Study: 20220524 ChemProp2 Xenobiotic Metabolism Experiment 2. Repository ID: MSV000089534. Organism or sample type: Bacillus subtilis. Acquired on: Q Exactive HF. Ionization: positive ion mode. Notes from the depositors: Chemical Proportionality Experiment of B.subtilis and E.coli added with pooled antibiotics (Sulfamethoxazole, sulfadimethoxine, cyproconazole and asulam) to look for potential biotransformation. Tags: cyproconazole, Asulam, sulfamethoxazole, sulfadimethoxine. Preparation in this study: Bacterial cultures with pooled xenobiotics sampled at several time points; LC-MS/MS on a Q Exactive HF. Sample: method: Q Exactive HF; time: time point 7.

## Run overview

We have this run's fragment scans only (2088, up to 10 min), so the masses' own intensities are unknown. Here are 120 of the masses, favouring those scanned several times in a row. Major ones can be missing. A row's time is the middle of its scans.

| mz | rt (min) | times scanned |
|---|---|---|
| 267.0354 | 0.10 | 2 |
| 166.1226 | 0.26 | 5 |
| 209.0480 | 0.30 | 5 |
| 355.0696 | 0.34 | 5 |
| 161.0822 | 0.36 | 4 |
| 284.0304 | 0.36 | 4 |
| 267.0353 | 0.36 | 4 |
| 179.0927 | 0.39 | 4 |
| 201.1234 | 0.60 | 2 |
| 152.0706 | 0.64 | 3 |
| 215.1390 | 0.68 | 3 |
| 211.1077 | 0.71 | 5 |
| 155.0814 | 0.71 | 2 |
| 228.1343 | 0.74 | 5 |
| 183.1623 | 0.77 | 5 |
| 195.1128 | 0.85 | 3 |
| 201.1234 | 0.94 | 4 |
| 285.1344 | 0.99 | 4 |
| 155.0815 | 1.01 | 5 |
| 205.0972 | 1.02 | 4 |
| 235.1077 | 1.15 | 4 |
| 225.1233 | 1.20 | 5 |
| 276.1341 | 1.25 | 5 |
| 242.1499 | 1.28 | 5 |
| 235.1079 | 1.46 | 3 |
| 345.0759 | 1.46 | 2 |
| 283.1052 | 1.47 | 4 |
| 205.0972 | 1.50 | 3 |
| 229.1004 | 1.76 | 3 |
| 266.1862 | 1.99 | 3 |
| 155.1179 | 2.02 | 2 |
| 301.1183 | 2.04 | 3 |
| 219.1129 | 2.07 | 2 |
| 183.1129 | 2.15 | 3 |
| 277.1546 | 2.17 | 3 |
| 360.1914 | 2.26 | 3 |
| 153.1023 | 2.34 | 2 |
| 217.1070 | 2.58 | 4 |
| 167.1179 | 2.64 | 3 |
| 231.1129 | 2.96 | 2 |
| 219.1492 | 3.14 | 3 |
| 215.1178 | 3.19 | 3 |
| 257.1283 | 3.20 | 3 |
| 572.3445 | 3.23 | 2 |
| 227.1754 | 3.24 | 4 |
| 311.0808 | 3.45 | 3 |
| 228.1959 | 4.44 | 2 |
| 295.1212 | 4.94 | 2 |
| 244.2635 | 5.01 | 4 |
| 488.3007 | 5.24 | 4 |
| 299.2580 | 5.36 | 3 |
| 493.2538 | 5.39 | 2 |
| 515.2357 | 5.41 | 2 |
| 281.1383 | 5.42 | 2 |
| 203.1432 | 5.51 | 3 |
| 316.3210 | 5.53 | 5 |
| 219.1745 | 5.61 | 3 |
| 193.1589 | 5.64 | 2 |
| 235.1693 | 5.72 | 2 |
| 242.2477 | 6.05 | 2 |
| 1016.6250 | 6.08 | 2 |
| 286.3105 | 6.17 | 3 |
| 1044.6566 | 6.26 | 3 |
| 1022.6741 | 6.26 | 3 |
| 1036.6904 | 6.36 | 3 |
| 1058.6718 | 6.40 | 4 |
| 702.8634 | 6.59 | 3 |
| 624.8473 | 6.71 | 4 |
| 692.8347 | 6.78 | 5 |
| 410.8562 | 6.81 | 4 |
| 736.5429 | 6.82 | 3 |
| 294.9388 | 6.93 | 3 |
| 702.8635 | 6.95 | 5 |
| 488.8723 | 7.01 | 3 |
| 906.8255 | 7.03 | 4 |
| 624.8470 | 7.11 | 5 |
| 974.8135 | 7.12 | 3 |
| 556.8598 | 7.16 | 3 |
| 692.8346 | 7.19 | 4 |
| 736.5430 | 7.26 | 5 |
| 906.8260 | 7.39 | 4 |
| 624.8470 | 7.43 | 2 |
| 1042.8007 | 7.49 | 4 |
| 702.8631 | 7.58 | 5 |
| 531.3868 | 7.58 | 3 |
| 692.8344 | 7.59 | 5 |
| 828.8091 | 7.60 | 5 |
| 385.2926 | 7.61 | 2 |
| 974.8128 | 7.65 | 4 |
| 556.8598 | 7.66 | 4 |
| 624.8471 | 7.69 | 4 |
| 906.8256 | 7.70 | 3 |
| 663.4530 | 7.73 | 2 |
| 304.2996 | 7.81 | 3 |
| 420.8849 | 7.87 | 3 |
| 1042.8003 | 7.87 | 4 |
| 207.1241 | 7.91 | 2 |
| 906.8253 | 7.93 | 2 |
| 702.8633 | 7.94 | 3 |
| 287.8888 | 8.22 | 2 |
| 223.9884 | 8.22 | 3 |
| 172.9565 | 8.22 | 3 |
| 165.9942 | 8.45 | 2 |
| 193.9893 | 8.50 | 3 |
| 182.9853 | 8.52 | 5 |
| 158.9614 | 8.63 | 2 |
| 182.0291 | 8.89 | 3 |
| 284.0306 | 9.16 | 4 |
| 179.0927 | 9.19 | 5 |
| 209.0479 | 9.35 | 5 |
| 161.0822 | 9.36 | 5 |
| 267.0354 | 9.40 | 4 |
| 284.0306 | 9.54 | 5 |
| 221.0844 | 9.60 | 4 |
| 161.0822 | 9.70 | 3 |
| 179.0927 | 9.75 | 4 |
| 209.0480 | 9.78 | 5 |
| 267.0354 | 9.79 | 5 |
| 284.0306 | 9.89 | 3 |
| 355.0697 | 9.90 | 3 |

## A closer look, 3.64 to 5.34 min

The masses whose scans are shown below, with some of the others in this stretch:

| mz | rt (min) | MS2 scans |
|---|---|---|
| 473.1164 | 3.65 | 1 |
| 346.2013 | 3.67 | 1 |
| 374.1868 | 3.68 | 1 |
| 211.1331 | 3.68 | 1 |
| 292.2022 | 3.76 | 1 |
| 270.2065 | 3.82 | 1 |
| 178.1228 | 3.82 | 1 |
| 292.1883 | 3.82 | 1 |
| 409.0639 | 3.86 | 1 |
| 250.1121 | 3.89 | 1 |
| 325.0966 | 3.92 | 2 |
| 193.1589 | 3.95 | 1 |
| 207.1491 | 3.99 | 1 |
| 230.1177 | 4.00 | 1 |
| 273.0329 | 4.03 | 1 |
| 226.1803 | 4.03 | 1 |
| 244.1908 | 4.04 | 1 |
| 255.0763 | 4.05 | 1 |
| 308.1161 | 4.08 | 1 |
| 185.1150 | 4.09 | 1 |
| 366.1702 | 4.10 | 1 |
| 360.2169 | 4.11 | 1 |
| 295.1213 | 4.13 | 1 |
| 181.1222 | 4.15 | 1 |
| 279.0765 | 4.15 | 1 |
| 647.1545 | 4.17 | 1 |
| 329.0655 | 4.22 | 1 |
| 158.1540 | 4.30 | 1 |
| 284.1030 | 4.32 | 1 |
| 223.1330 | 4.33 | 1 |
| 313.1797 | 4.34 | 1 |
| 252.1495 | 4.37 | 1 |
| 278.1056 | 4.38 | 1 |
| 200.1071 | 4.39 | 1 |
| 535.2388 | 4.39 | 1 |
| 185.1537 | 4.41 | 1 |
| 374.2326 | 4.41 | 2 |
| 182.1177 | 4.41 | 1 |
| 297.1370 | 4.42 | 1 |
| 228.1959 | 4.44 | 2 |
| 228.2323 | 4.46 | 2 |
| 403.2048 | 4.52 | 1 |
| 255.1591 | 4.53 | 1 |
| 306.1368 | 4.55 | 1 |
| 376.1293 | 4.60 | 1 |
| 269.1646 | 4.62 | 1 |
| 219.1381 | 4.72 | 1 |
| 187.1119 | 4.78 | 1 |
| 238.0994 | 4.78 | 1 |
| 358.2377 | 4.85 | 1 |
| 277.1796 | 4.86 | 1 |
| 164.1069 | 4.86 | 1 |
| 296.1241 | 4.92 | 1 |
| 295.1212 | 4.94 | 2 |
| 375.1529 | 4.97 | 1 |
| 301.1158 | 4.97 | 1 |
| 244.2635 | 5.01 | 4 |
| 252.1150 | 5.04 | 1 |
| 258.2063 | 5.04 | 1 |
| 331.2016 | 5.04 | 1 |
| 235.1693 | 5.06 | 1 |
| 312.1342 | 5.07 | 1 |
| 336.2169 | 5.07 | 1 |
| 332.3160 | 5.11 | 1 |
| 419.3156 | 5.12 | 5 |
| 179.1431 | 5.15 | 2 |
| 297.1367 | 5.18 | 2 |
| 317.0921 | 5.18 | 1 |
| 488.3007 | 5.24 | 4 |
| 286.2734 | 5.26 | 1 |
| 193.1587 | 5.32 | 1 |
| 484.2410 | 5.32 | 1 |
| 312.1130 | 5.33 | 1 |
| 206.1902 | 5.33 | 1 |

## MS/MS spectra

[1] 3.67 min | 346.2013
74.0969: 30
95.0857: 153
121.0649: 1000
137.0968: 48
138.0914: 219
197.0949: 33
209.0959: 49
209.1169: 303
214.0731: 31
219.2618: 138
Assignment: The ion is C20H28NO4+.
Peak assignments:
  95.0857 C7H11+
  121.0649 C8H9O+
  137.0968 C9H13O+
  138.0914 C8H12NO+
  209.1169 C12H17O3+ (loss of C8H11NO)

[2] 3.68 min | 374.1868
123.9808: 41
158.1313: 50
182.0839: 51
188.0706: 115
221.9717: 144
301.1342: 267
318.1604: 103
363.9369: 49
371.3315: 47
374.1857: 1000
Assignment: C23H24N3O2+; most likely C23H23N3O2 as [M+H]+. No structure assigned. A better scan would help confirm this.
Peak assignments:
  182.0839 C12H10N2+•
  188.0706 C11H10NO2+ (loss of C12H14N2)
  301.1342 C20H17N2O+ (loss of C3H7NO)
  318.1604 C20H20N3O+ (loss of C3H4O)
  374.1857 precursor

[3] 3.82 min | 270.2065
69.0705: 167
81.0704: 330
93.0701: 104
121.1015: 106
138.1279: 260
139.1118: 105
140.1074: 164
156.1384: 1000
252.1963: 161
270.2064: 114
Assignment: C15H28NO3+; most likely C15H27NO3 as [M+H]+. No structure assigned.
Peak assignments:
  69.0705 C5H9+
  81.0704 C6H9+ (loss of C9H19NO3)
  93.0701 C7H9+ (loss of C8H19NO3)
  121.1015 C9H13+ (loss of C6H15NO3)
  138.1279 C9H16N+ (loss of C6H12O3)
  139.1118 C9H15O+ (loss of C6H13NO2)
  140.1074 C8H14NO+ (loss of C7H14O2)
  156.1384 C9H18NO+ (loss of C6H10O2)
  252.1963 C15H26NO2+ (loss of H2O)
  270.2064 precursor

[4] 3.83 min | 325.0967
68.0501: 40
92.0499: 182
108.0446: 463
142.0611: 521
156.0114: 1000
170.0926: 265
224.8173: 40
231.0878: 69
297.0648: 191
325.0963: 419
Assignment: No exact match. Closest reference: sulfacytine, CCn1ccc(NS(=O)(=O)c2ccc(N)cc2)nc1=O ([M+H]+ 295.0859), shifted by +30.0106 (+CH2O). So [M+H]+ of C13H16N4O4S. Treat the relationship as a lead only.
Peak assignments:
  68.0501 C4H6N+
  92.0499 C6H6N+
  108.0446 C6H6NO+
  142.0611 C5H8N3O2+ (loss of C8H9NO2S)
  156.0114 C6H6NO2S+ (loss of C7H11N3O2)
  170.0926 C7H12N3O2+ (loss of C6H5NO2S)
  325.0963 precursor

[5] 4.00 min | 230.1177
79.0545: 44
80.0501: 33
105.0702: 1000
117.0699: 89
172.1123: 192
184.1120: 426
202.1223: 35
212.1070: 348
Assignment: C14H16NO2+; most likely C14H15NO2 as [M+H]+. No structure assigned.
Peak assignments:
  79.0545 C6H7+ (loss of C8H9NO2)
  105.0702 C8H9+ (loss of C6H7NO2)
  117.0699 C9H9+ (loss of C5H7NO2)
  172.1123 C12H14N+ (loss of C2H2O2)
  184.1120 C13H14N+ (loss of CH2O2)
  212.1070 C14H14NO+ (loss of H2O)

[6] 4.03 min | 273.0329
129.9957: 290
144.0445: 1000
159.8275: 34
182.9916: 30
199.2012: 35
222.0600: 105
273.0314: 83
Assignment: The ion is C13H9N2O3S+.
Peak assignments:
  129.9957 C4H4NO2S+ (loss of C9H5NO)
  144.0445 C9H6NO+ (loss of C4H3NO2S)
  273.0314 precursor
Chance of each structure for C13H8N2O3S [M+H]+:
  0.22 Indolokine A5, O=C(O)c1csc(C(=O)c2c[nH]c3ccccc23)n1
  0.07 1H-indole-3-carbonyl 1,3-thiazole-4-carboxylate, O=C(OC(=O)c1c[nH]c2ccccc12)c1cscn1
  0.71 something else

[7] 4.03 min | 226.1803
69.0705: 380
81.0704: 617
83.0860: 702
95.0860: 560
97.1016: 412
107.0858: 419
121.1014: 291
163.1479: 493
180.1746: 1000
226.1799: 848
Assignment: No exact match. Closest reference: FA 13:1;O2 ([M+H-H2O]+ 227.1642), shifted by -0.9840 (+HN -O). That gives C13H24NO2+. Reads as O replaced by NH (such as acid to amide). Treat the relationship as a lead only.
Peak assignments:
  69.0705 C5H9+ (loss of C8H15NO2)
  81.0704 C6H9+ (loss of C7H15NO2)
  83.0860 C6H11+ (loss of C7H13NO2)
  95.0860 C7H11+ (loss of C6H13NO2)
  97.1016 C7H13+ (loss of C6H11NO2)
  107.0858 C8H11+ (loss of C5H13NO2)
  121.1014 C9H13+ (loss of C4H11NO2)
  163.1479 C12H19+ (loss of CH5NO2)
  180.1746 C12H22N+ (loss of CH2O2)
  226.1799 precursor

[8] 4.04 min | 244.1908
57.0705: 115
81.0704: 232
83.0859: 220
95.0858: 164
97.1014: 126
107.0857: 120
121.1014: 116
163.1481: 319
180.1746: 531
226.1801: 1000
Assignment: C13H26NO3+; most likely C13H25NO3 as [M+H]+. No structure assigned. Class: Fatty Acyls.
Peak assignments:
  57.0705 C4H9+ (loss of C9H17NO3)
  81.0704 C6H9+ (loss of C7H17NO3)
  83.0859 C6H11+ (loss of C7H15NO3)
  95.0858 C7H11+ (loss of C6H15NO3)
  97.1014 C7H13+ (loss of C6H13NO3)
  107.0857 C8H11+
  121.1014 C9H13+
  163.1481 C12H19+
  180.1746 C12H22N+ (loss of CH2O2 + H2O)
  226.1801 C13H24NO2+ (loss of H2O)
Chance of each structure for C13H25NO3 [M+H]+:
  0.21 13-amino-13-oxotridecanoic acid, NC(=O)CCCCCCCCCCCC(=O)O (in silico)
  0.79 something else

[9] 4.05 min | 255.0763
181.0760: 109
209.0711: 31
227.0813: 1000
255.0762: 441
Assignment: C14H11N2O3+; most likely C14H10N2O3 as [M+H]+. No structure assigned.
Peak assignments:
  181.0760 C12H9N2+ (loss of C2H2O3)
  227.0813 C13H11N2O2+ (loss of CO)
  255.0762 precursor
Chance of each structure for C14H10N2O3 [M+H]+:
  0.15 9H-Pyrido(3,4-b)indole-3-carboxylic acid, 1-acetyl-, CC(=O)c1nc(C(=O)O)cc2c1[nH]c1ccccc12
  0.05 O=C(O)c1cc2c([nH]c3ccccc32)c(C=CO)n1 (in silico)
  0.03 5-methyl-4-oxo-1H-1,10-phenanthroline-2-carboxylic acid, Cc1cc2cccnc2c2[nH]c(C(=O)O)cc(=O)c12
  0.77 something else

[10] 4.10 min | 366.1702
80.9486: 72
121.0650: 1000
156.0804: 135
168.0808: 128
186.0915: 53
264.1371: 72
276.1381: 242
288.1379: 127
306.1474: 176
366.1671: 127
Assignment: The ion is C22H24NO4+.
Peak assignments:
  121.0650 C8H9O+
  156.0804 C11H10N+
  168.0808 C12H10N+ (loss of C10H14O4)
  186.0915 C12H12NO+ (loss of C10H12O3)
  276.1381 C19H18NO+ (loss of C3H6O3)
  288.1379 C20H18NO+ (loss of C2H6O3)
  366.1671 precursor

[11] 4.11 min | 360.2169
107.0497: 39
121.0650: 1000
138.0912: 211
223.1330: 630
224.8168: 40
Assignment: The ion is C21H30NO4+.
Peak assignments:
  121.0650 C8H9O+
  138.0912 C8H12NO+
  223.1330 C13H19O3+ (loss of C8H11NO)

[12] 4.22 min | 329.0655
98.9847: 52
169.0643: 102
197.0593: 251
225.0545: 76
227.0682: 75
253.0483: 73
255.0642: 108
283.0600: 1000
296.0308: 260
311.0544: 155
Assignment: C17H13O7+; most likely C17H12O7 as [M+H]+. No structure assigned.
Peak assignments:
  169.0643 C12H9O+ (loss of C5H4O6)
  197.0593 C13H9O2+ (loss of C4H4O5)
  225.0545 C14H9O3+ (loss of C3H4O4)
  283.0600 C16H11O5+ (loss of CH2O2)
  311.0544 C17H11O6+ (loss of H2O)

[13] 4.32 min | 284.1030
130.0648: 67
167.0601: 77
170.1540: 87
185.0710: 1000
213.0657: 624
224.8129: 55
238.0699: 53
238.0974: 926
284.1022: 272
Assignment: C15H14N3O3+; most likely C15H13N3O3 as [M+H]+. No structure assigned.
Peak assignments:
  130.0648 C9H8N+ (loss of C6H6N2O3)
  167.0601 C11H7N2+ (loss of C4H7NO3)
  185.0710 C11H9N2O+ (loss of C4H5NO2)
  213.0657 C12H9N2O2+ (loss of C3H5NO)
  238.0974 C14H12N3O+ (loss of CH2O2)
  284.1022 precursor
Chance of each structure for C15H13N3O3 [M+H]+:
  0.29 2-(9H-pyrido[3,4-b]indole-3-carbonylamino)propanoic acid, CC(NC(=O)c1cc2c(cn1)[nH]c1ccccc12)C(=O)O
  0.15 CC(NC(=O)c1nccc2c1[nH]c1ccccc12)C(=O)O (in silico)
  0.56 something else

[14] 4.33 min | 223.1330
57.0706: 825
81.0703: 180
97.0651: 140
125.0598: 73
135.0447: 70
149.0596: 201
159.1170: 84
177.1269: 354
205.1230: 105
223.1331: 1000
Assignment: C13H19O3+; most likely C13H18O3 as [M+H]+. No structure assigned.
Peak assignments:
  57.0706 C4H9+ (loss of C9H10O3)
  81.0703 C6H9+ (loss of C7H10O3)
  97.0651 C6H9O+ (loss of C7H10O2)
  125.0598 C7H9O2+ (loss of C6H10O)
  135.0447 C8H7O2+ (loss of C5H12O)
  149.0596 C9H9O2+ (loss of C4H10O)
  159.1170 C12H15+ (loss of CH2O2 + H2O)
  177.1269 C12H17O+ (loss of CH2O2)
  205.1230 C13H17O2+ (loss of H2O)
  223.1331 precursor

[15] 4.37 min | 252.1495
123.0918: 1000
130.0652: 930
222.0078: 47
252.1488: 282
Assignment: C16H18N3+; most likely C16H17N3 as [M+H]+. No structure assigned.
Peak assignments:
  123.0918 C7H11N2+ (loss of C9H7N)
  130.0652 C9H8N+ (loss of C7H10N2)
  252.1488 precursor
Chance of each structure for C16H17N3 [M+H]+:
  0.06 2-N-(1H-indol-3-ylmethyl)-4-methylbenzene-1,2-diamine, Cc1ccc(N)c(NCc2c[nH]c3ccccc23)c1
  0.05 1-N-(1H-indol-3-ylmethyl)-4-methylbenzene-1,2-diamine, Cc1ccc(NCc2c[nH]c3ccccc23)c(N)c1
  0.04 2-N-(1H-indol-3-ylmethyl)-2-N-methylbenzene-1,2-diamine, CN(Cc1c[nH]c2ccccc12)c1ccccc1N
  0.04 N-(1H-indol-3-ylmethyl)-N-methyl-1-pyridin-3-ylmethanamine, CN(Cc1cccnc1)Cc1c[nH]c2ccccc12
  0.81 something else

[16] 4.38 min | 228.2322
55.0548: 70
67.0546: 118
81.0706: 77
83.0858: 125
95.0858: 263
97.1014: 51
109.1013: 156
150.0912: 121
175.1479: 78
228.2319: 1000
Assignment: The ion is C14H30NO+.
Peak assignments:
  55.0548 C4H7+ (loss of C10H23NO)
  67.0546 C5H7+
  81.0706 C6H9+
  83.0858 C6H11+ (loss of C8H19NO)
  95.0858 C7H11+
  97.1014 C7H13+ (loss of C7H17NO)
  109.1013 C8H13+
  228.2319 precursor

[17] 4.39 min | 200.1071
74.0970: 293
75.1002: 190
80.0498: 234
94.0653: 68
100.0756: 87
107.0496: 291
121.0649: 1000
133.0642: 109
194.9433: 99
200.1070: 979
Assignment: The ion is C13H14NO+.
Peak assignments:
  80.0498 C5H6N+ (loss of C8H8O)
  94.0653 C6H8N+ (loss of C7H6O)
  100.0756 C5H10NO+ (loss of C8H4)
  107.0496 C7H7O+ (loss of C6H7N)
  121.0649 C8H9O+ (loss of C5H5N)
  133.0642 C9H9O+ (loss of C4H5N)
  200.1070 precursor

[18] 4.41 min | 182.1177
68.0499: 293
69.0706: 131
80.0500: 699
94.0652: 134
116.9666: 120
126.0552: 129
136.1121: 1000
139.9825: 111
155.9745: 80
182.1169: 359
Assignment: C10H16NO2+; most likely C10H15NO2 as [M+H]+. No structure assigned.
Peak assignments:
  68.0499 C4H6N+ (loss of C6H10O2)
  69.0706 C5H9+ (loss of C5H7NO2)
  80.0500 C5H6N+ (loss of C5H10O2)
  94.0652 C6H8N+ (loss of C4H8O2)
  126.0552 C6H8NO2+ (loss of C4H8)
  136.1121 C9H14N+ (loss of CH2O2)
  182.1169 precursor
Chance of each structure for C10H15NO2 [M+H]+:
  0.24 4-methyl-2-(1h-pyrrol-1-yl)pentanoic acid, CC(C)CC(C(=O)O)n1cccc1
  0.06 3-methyl-2-pyrrol-1-ylpentanoic acid, CCC(C)C(C(=O)O)n1cccc1
  0.70 something else

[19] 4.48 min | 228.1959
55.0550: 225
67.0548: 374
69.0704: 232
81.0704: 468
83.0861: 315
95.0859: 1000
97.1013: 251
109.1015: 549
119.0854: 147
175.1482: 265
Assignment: The ion is C13H26NO2+.
Peak assignments:
  55.0550 C4H7+ (loss of C9H19NO2)
  67.0548 C5H7+ (loss of C8H19NO2)
  69.0704 C5H9+ (loss of C8H17NO2)
  81.0704 C6H9+ (loss of C7H17NO2)
  83.0861 C6H11+ (loss of C7H15NO2)
  95.0859 C7H11+ (loss of C6H15NO2)
  97.1013 C7H13+ (loss of C6H13NO2)
  109.1015 C8H13+ (loss of C5H13NO2)
  119.0854 C9H11+
  175.1482 C13H19+ (loss of 2 H2O + NH3)

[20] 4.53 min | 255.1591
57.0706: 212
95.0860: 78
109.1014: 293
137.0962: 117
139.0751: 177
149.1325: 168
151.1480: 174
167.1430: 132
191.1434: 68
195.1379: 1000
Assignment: The ion is C14H23O4+.
Peak assignments:
  57.0706 C4H9+ (loss of C10H14O4)
  95.0860 C7H11+ (loss of C7H12O4)
  109.1014 C8H13+ (loss of C6H10O4)
  137.0962 C9H13O+ (loss of C5H10O3)
  139.0751 C8H11O2+ (loss of C6H12O2)
  149.1325 C11H17+ (loss of C3H6O4)
  151.1480 C11H19+ (loss of C3H4O4)
  167.1430 C11H19O+ (loss of C3H4O3)
  191.1434 C13H19O+ (loss of CH2O2 + H2O)
  195.1379 C12H19O2+ (loss of C2H4O2)

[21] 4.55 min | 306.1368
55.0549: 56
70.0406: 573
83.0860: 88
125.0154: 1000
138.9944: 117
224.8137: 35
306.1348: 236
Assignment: C16H21ClN3O+; most likely C16H20ClN3O as [M+H]+. No structure assigned.
Peak assignments:
  55.0549 C4H7+
  83.0860 C6H11+
  125.0154 C7H6Cl+ (loss of C9H15N3O)
  138.9944 C7H4ClO+ (loss of C9H17N3)
  306.1348 precursor
Chance of each structure for C16H20ClN3O [M+H]+:
  0.20 CC(C)(C1CC1)C(O)(Cn1cncn1)c1ccc(Cl)cc1
  0.80 something else

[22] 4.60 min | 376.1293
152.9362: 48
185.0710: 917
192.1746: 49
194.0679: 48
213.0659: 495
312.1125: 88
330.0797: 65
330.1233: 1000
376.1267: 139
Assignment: C21H18N3O4+; most likely C21H17N3O4 as [M+H]+. No structure assigned.
Peak assignments:
  185.0710 C11H9N2O+ (loss of C10H9NO3)
  213.0659 C12H9N2O2+ (loss of C9H9NO2)
  312.1125 C20H14N3O+ (loss of CH2O2 + H2O)
  330.1233 C20H16N3O2+ (loss of CH2O2)
  376.1267 precursor
Chance of each structure for C21H17N3O4 [M+H]+:
  0.16 O=C(NC(Cc1ccc(O)cc1)C(=O)O)c1nccc2c1[nH]c1ccccc12 (in silico)
  0.11 O=C(NC(Cc1ccc(O)cc1)C(=O)O)c1cc2c(cn1)[nH]c1ccccc12
  0.73 something else

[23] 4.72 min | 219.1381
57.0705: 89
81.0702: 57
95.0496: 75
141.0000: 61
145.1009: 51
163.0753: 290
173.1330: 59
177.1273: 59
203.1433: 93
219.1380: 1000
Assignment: The ion is C14H19O2+.
Peak assignments:
  57.0705 C4H9+ (loss of C10H10O2)
  81.0702 C6H9+ (loss of C8H10O2)
  95.0496 C6H7O+ (loss of C8H12O)
  145.1009 C11H13+ (loss of C3H6O2)
  163.0753 C10H11O2+ (loss of C4H8)
  173.1330 C13H17+ (loss of CH2O2)
  177.1273 C12H17O+ (loss of C2H2O)
  219.1380 precursor

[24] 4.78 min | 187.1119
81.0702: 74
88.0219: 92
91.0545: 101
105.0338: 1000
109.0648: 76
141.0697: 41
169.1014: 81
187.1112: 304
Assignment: The ion is C13H15O+.
Peak assignments:
  81.0702 C6H9+ (loss of C7H6O)
  91.0545 C7H7+ (loss of C6H8O)
  105.0338 C7H5O+ (loss of C6H10)
  109.0648 C7H9O+ (loss of C6H6)
  141.0697 C11H9+ (loss of C2H6O)
  169.1014 C13H13+ (loss of H2O)
  187.1112 precursor

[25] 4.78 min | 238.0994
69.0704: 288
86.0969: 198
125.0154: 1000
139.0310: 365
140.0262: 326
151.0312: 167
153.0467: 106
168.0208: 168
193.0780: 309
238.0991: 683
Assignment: The ion is C13H17ClNO+.
Peak assignments:
  69.0704 C5H9+ (loss of C8H8ClNO)
  86.0969 C5H12N+ (loss of C8H5ClO)
  125.0154 C7H6Cl+ (loss of C6H11NO)
  139.0310 C8H8Cl+ (loss of C5H9NO)
  140.0262 C7H7ClN+ (loss of C6H10O)
  151.0312 C9H8Cl+ (loss of C4H9NO)
  153.0467 C9H10Cl+ (loss of C4H7NO)
  168.0208 C8H7ClNO+ (loss of C5H10)
  193.0780 C12H14Cl+ (loss of CH3NO)
  238.0991 precursor

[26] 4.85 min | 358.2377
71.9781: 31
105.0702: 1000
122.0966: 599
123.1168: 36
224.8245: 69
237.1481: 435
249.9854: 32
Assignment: The ion is C22H32NO3+.
Peak assignments:
  105.0702 C8H9+
  122.0966 C8H12N+
  237.1481 C14H21O3+ (loss of C8H11N)

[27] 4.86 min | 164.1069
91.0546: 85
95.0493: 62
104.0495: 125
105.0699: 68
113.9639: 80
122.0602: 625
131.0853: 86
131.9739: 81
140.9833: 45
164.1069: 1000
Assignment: C10H14NO+; most likely C10H13NO as [M+H]+. No structure assigned.
Peak assignments:
  91.0546 C7H7+ (loss of C3H7NO)
  95.0493 C6H7O+ (loss of C4H7N)
  104.0495 C7H6N+ (loss of C3H8O)
  105.0699 C8H9+ (loss of C2H5NO)
  122.0602 C7H8NO+ (loss of C3H6)
  164.1069 precursor

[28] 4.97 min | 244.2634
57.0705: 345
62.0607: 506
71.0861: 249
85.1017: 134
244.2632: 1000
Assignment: C15H34NO+; most likely C15H33NO as [M+H]+. No structure assigned.
Peak assignments:
  57.0705 C4H9+ (loss of C11H25NO)
  62.0607 C2H8NO+ (loss of C13H26)
  71.0861 C5H11+ (loss of C10H23NO)
  85.1017 C6H13+ (loss of C9H21NO)
  244.2632 precursor
Chance of each structure for C15H33NO [M+H]+:
  0.16 2-(tridecan-2-ylamino)ethanol, CCCCCCCCCCCC(C)NCCO
  0.84 something else

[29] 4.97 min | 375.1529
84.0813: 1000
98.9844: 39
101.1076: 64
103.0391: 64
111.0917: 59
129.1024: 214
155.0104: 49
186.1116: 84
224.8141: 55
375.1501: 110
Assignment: Low-mass fragments fit 129.1024 C6H13N2O+, 111.0917 C6H11N2+, 103.0391 C4H7O3+, 101.1076 C5H13N2+, 84.0813 C5H10N+. Possible markers: 84.0813 (lysine or pipecolate immonium). No confident formula. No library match.

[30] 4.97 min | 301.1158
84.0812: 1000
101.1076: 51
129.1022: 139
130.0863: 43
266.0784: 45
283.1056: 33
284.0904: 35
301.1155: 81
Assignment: C9H22N2O7P+; most likely C9H21N2O7P as [M+H]+. No structure assigned.
Peak assignments:
  84.0812 C5H10N+
  101.1076 C5H13N2+
  129.1022 C6H13N2O+ (loss of C3H9O6P)
  130.0863 C6H12NO2+ (loss of C3H10NO5P)
  266.0784 C9H17NO6P+ (loss of H2O + NH3)
  301.1155 precursor
Chance of each structure for C9H21N2O7P [M+H]+:
  0.18 NCCCCC(N)C(=O)OCC(O)COP(=O)(O)O (in silico)
  0.82 something else

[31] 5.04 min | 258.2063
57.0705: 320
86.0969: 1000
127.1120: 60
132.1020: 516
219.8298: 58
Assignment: C14H27NO3, seen as [M+H]+. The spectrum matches Leu-C8:0, CCCCCCCC(=O)NC(CC(C)C)C(=O)O (MSI level 2). Isomers are not excluded.
Peak assignments:
  57.0705 C4H9+
  86.0969 C5H12N+ (loss of C9H16O3)
  127.1120 C8H15O+ (loss of C6H13NO2)
  132.1020 C6H14NO2+ (loss of C8H14O)

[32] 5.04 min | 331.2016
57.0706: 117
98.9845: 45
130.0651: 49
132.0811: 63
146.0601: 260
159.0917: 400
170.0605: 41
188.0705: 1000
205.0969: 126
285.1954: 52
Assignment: [M+H]+ of Trp-C8:0 (C19H26N2O3); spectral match. CCCCCCCC(=O)NC(Cc1c[nH]c2ccccc12)C(=O)O A positional isomer or stereoisomer could give the same spectrum.
Peak assignments:
  57.0706 C4H9+ (piece *CCCC)
  130.0651 C9H8N+ indolylmethyl (quinolinium)
  132.0811 C9H10N+ (piece *Cc1c[nH]c2ccccc12)
  146.0601 C9H8NO+ (loss of C10H19NO2)
  159.0917 C10H11N2+ tryptophan immonium
  170.0605 C11H8NO+ (loss of C8H19NO2)
  188.0705 C11H10NO2+ (piece *C(Cc1c[nH]c2ccccc12)C(=O)O)
  205.0969 C11H13N2O2+ (piece *NC(Cc1c[nH]c2ccccc12)C(=O)O)

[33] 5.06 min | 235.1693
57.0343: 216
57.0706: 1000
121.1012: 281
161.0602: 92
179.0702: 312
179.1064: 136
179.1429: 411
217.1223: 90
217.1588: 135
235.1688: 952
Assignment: C15H23O2+; most likely C15H22O2 as [M+H]+. No structure assigned.
Peak assignments:
  57.0343 C3H5O+ (loss of C12H18O)
  57.0706 C4H9+ (loss of C11H14O2)
  121.1012 C9H13+ (loss of C6H10O2)
  179.1064 C11H15O2+ (loss of C4H8)
  179.1429 C12H19O+ (loss of C3H4O)
  217.1588 C15H21O+ (loss of H2O)
  235.1688 precursor

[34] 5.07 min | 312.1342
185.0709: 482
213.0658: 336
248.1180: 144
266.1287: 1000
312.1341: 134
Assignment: C17H18N3O3+; most likely C17H17N3O3 as [M+H]+. No structure assigned.
Peak assignments:
  185.0709 C11H9N2O+ (loss of C6H9NO2)
  213.0658 C12H9N2O2+ (loss of C5H9NO)
  248.1180 C16H14N3+ (loss of CH2O2 + H2O)
  266.1287 C16H16N3O+ (loss of CH2O2)
  312.1341 precursor
Chance of each structure for C17H17N3O3 [M+H]+:
  0.31 CC(C)C(NC(=O)c1cc2c(cn1)[nH]c1ccccc12)C(=O)O
  0.09 CC(C)C(NC(=O)c1nccc2c1[nH]c1ccccc12)C(=O)O (in silico)
  0.60 something else

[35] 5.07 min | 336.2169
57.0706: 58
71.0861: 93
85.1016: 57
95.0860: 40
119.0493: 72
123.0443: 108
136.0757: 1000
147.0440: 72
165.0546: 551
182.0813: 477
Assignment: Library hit: C10:0 N-Acyl Tyrosine; C19H29NO4; [M+H]+; CCCCCCCCCC(=O)NC(Cc1ccc(O)cc1)C(=O)O.
Peak assignments:
  57.0706 C4H9+ (piece *CCCC)
  71.0861 C5H11+ (piece *CCCCC)
  85.1016 C6H13+ (piece *CCCCCC)
  95.0860 C7H11+
  119.0493 C8H7O+
  123.0443 C7H7O2+
  136.0757 C8H10NO+ tyrosine immonium
  147.0440 C9H7O2+ (loss of C10H23NO2)
  165.0546 C9H9O3+ (piece *C(Cc1ccc(O)cc1)C(=O)O)
  182.0813 C9H12NO3+ (piece *NC(Cc1ccc(O)cc1)C(=O)O)

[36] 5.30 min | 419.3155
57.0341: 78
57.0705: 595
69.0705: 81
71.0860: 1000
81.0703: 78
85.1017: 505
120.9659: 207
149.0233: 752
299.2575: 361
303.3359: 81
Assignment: The ion is C26H43O4+.
Peak assignments:
  57.0341 C3H5O+
  57.0705 C4H9+
  69.0705 C5H9+
  71.0860 C5H11+
  81.0703 C6H9+
  85.1017 C6H13+
  149.0233 C8H5O3+
  299.2575 C18H35O3+ (loss of C8H8O)

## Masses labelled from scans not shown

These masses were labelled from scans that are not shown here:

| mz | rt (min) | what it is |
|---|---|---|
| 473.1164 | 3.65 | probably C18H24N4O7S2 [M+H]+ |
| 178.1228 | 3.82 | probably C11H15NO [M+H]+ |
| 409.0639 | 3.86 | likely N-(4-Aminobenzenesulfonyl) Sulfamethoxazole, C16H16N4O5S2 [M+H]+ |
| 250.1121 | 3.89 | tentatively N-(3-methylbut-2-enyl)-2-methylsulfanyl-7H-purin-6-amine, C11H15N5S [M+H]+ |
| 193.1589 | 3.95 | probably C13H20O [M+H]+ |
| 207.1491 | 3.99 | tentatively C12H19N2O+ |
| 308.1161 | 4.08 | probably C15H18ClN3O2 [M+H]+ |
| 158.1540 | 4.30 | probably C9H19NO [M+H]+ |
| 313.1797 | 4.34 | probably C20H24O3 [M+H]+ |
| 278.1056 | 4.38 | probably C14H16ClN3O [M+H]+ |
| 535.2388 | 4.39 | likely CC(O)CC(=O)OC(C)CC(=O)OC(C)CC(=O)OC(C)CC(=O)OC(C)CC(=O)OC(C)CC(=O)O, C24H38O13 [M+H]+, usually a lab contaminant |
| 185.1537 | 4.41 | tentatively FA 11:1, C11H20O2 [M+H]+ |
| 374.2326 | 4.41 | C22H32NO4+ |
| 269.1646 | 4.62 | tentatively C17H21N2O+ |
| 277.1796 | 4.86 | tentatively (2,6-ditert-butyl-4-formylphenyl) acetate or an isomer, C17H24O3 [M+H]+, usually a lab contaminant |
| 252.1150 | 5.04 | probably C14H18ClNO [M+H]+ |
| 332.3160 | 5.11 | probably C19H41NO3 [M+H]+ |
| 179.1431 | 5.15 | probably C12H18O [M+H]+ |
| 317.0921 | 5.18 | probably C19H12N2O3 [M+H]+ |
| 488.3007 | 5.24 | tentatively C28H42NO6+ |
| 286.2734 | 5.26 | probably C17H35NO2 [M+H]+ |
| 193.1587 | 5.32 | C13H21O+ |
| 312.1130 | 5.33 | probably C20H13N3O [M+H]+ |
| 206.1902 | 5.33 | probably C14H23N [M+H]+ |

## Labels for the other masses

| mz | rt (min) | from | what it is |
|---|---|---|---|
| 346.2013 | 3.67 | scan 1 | C20H28NO4+ |
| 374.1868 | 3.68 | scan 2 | probably C23H23N3O2 [M+H]+ |
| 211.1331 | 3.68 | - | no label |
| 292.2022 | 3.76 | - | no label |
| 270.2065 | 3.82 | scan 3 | probably C15H27NO3 [M+H]+ |
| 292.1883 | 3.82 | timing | probably [M+Na]+ of the molecule that gives 270.2065 (C15H27NO3) |
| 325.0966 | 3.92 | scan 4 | probably C13H16N4O4S [M+H]+ |
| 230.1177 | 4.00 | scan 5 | probably C14H15NO2 [M+H]+ |
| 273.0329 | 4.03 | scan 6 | C13H9N2O3S+ |
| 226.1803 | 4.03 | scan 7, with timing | probably [M+H-H2O]+ of the molecule that gives 244.1908 (C13H25NO3) |
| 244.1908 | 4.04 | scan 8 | probably C13H25NO3 [M+H]+ |
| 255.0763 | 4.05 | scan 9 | probably C14H10N2O3 [M+H]+ |
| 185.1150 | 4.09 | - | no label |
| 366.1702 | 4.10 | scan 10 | C22H24NO4+ |
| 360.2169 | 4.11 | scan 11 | C21H30NO4+ |
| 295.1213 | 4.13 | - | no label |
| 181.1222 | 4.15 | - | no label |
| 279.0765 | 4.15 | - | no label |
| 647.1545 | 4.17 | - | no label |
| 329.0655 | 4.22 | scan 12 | probably C17H12O7 [M+H]+ |
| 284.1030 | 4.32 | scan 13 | probably C15H13N3O3 [M+H]+ |
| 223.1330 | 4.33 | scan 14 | probably C13H18O3 [M+H]+ |
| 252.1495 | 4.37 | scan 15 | probably C16H17N3 [M+H]+ |
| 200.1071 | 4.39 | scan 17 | C13H14NO+ |
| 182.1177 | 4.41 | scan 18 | probably C10H15NO2 [M+H]+ |
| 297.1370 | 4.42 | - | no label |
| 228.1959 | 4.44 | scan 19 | C13H26NO2+ |
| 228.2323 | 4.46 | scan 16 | C14H30NO+ |
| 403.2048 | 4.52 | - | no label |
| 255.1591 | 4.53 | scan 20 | C14H23O4+ |
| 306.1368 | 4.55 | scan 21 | probably C16H20ClN3O [M+H]+ |
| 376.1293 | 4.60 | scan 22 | probably C21H17N3O4 [M+H]+ |
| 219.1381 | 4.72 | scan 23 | C14H19O2+ |
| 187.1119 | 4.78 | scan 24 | C13H15O+ |
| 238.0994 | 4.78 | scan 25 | C13H17ClNO+ |
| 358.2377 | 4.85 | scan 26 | C22H32NO3+ |
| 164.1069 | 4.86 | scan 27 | probably C10H13NO [M+H]+ |
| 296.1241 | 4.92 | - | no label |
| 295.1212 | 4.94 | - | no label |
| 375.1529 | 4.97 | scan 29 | no label |
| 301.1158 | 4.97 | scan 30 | probably C9H21N2O7P [M+H]+ |
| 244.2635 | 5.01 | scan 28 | probably C15H33NO [M+H]+ |
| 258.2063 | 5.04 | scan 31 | putatively Leu-C8:0 or an isomer, C14H27NO3 [M+H]+ |
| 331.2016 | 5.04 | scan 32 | putatively Trp-C8:0, C19H26N2O3 [M+H]+ |
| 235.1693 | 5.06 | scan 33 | probably C15H22O2 [M+H]+ |
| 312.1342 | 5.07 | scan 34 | probably C17H17N3O3 [M+H]+ |
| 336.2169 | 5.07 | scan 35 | putatively C10:0 N-Acyl Tyrosine, C19H29NO4 [M+H]+ |
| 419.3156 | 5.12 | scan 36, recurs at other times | C26H43O4+ (perhaps background, or a peak's tail) |
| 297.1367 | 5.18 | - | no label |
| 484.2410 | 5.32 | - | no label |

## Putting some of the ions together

- At 3.82 min, 2 masses probably come from one molecule, C15H27NO3: 270.2065 [M+H]+ and 292.1883 [M+Na]+.
- At 4.04 min, 2 masses probably come from one molecule, C13H25NO3: 244.1908 [M+H]+ and 226.1803 [M+H-H2O]+.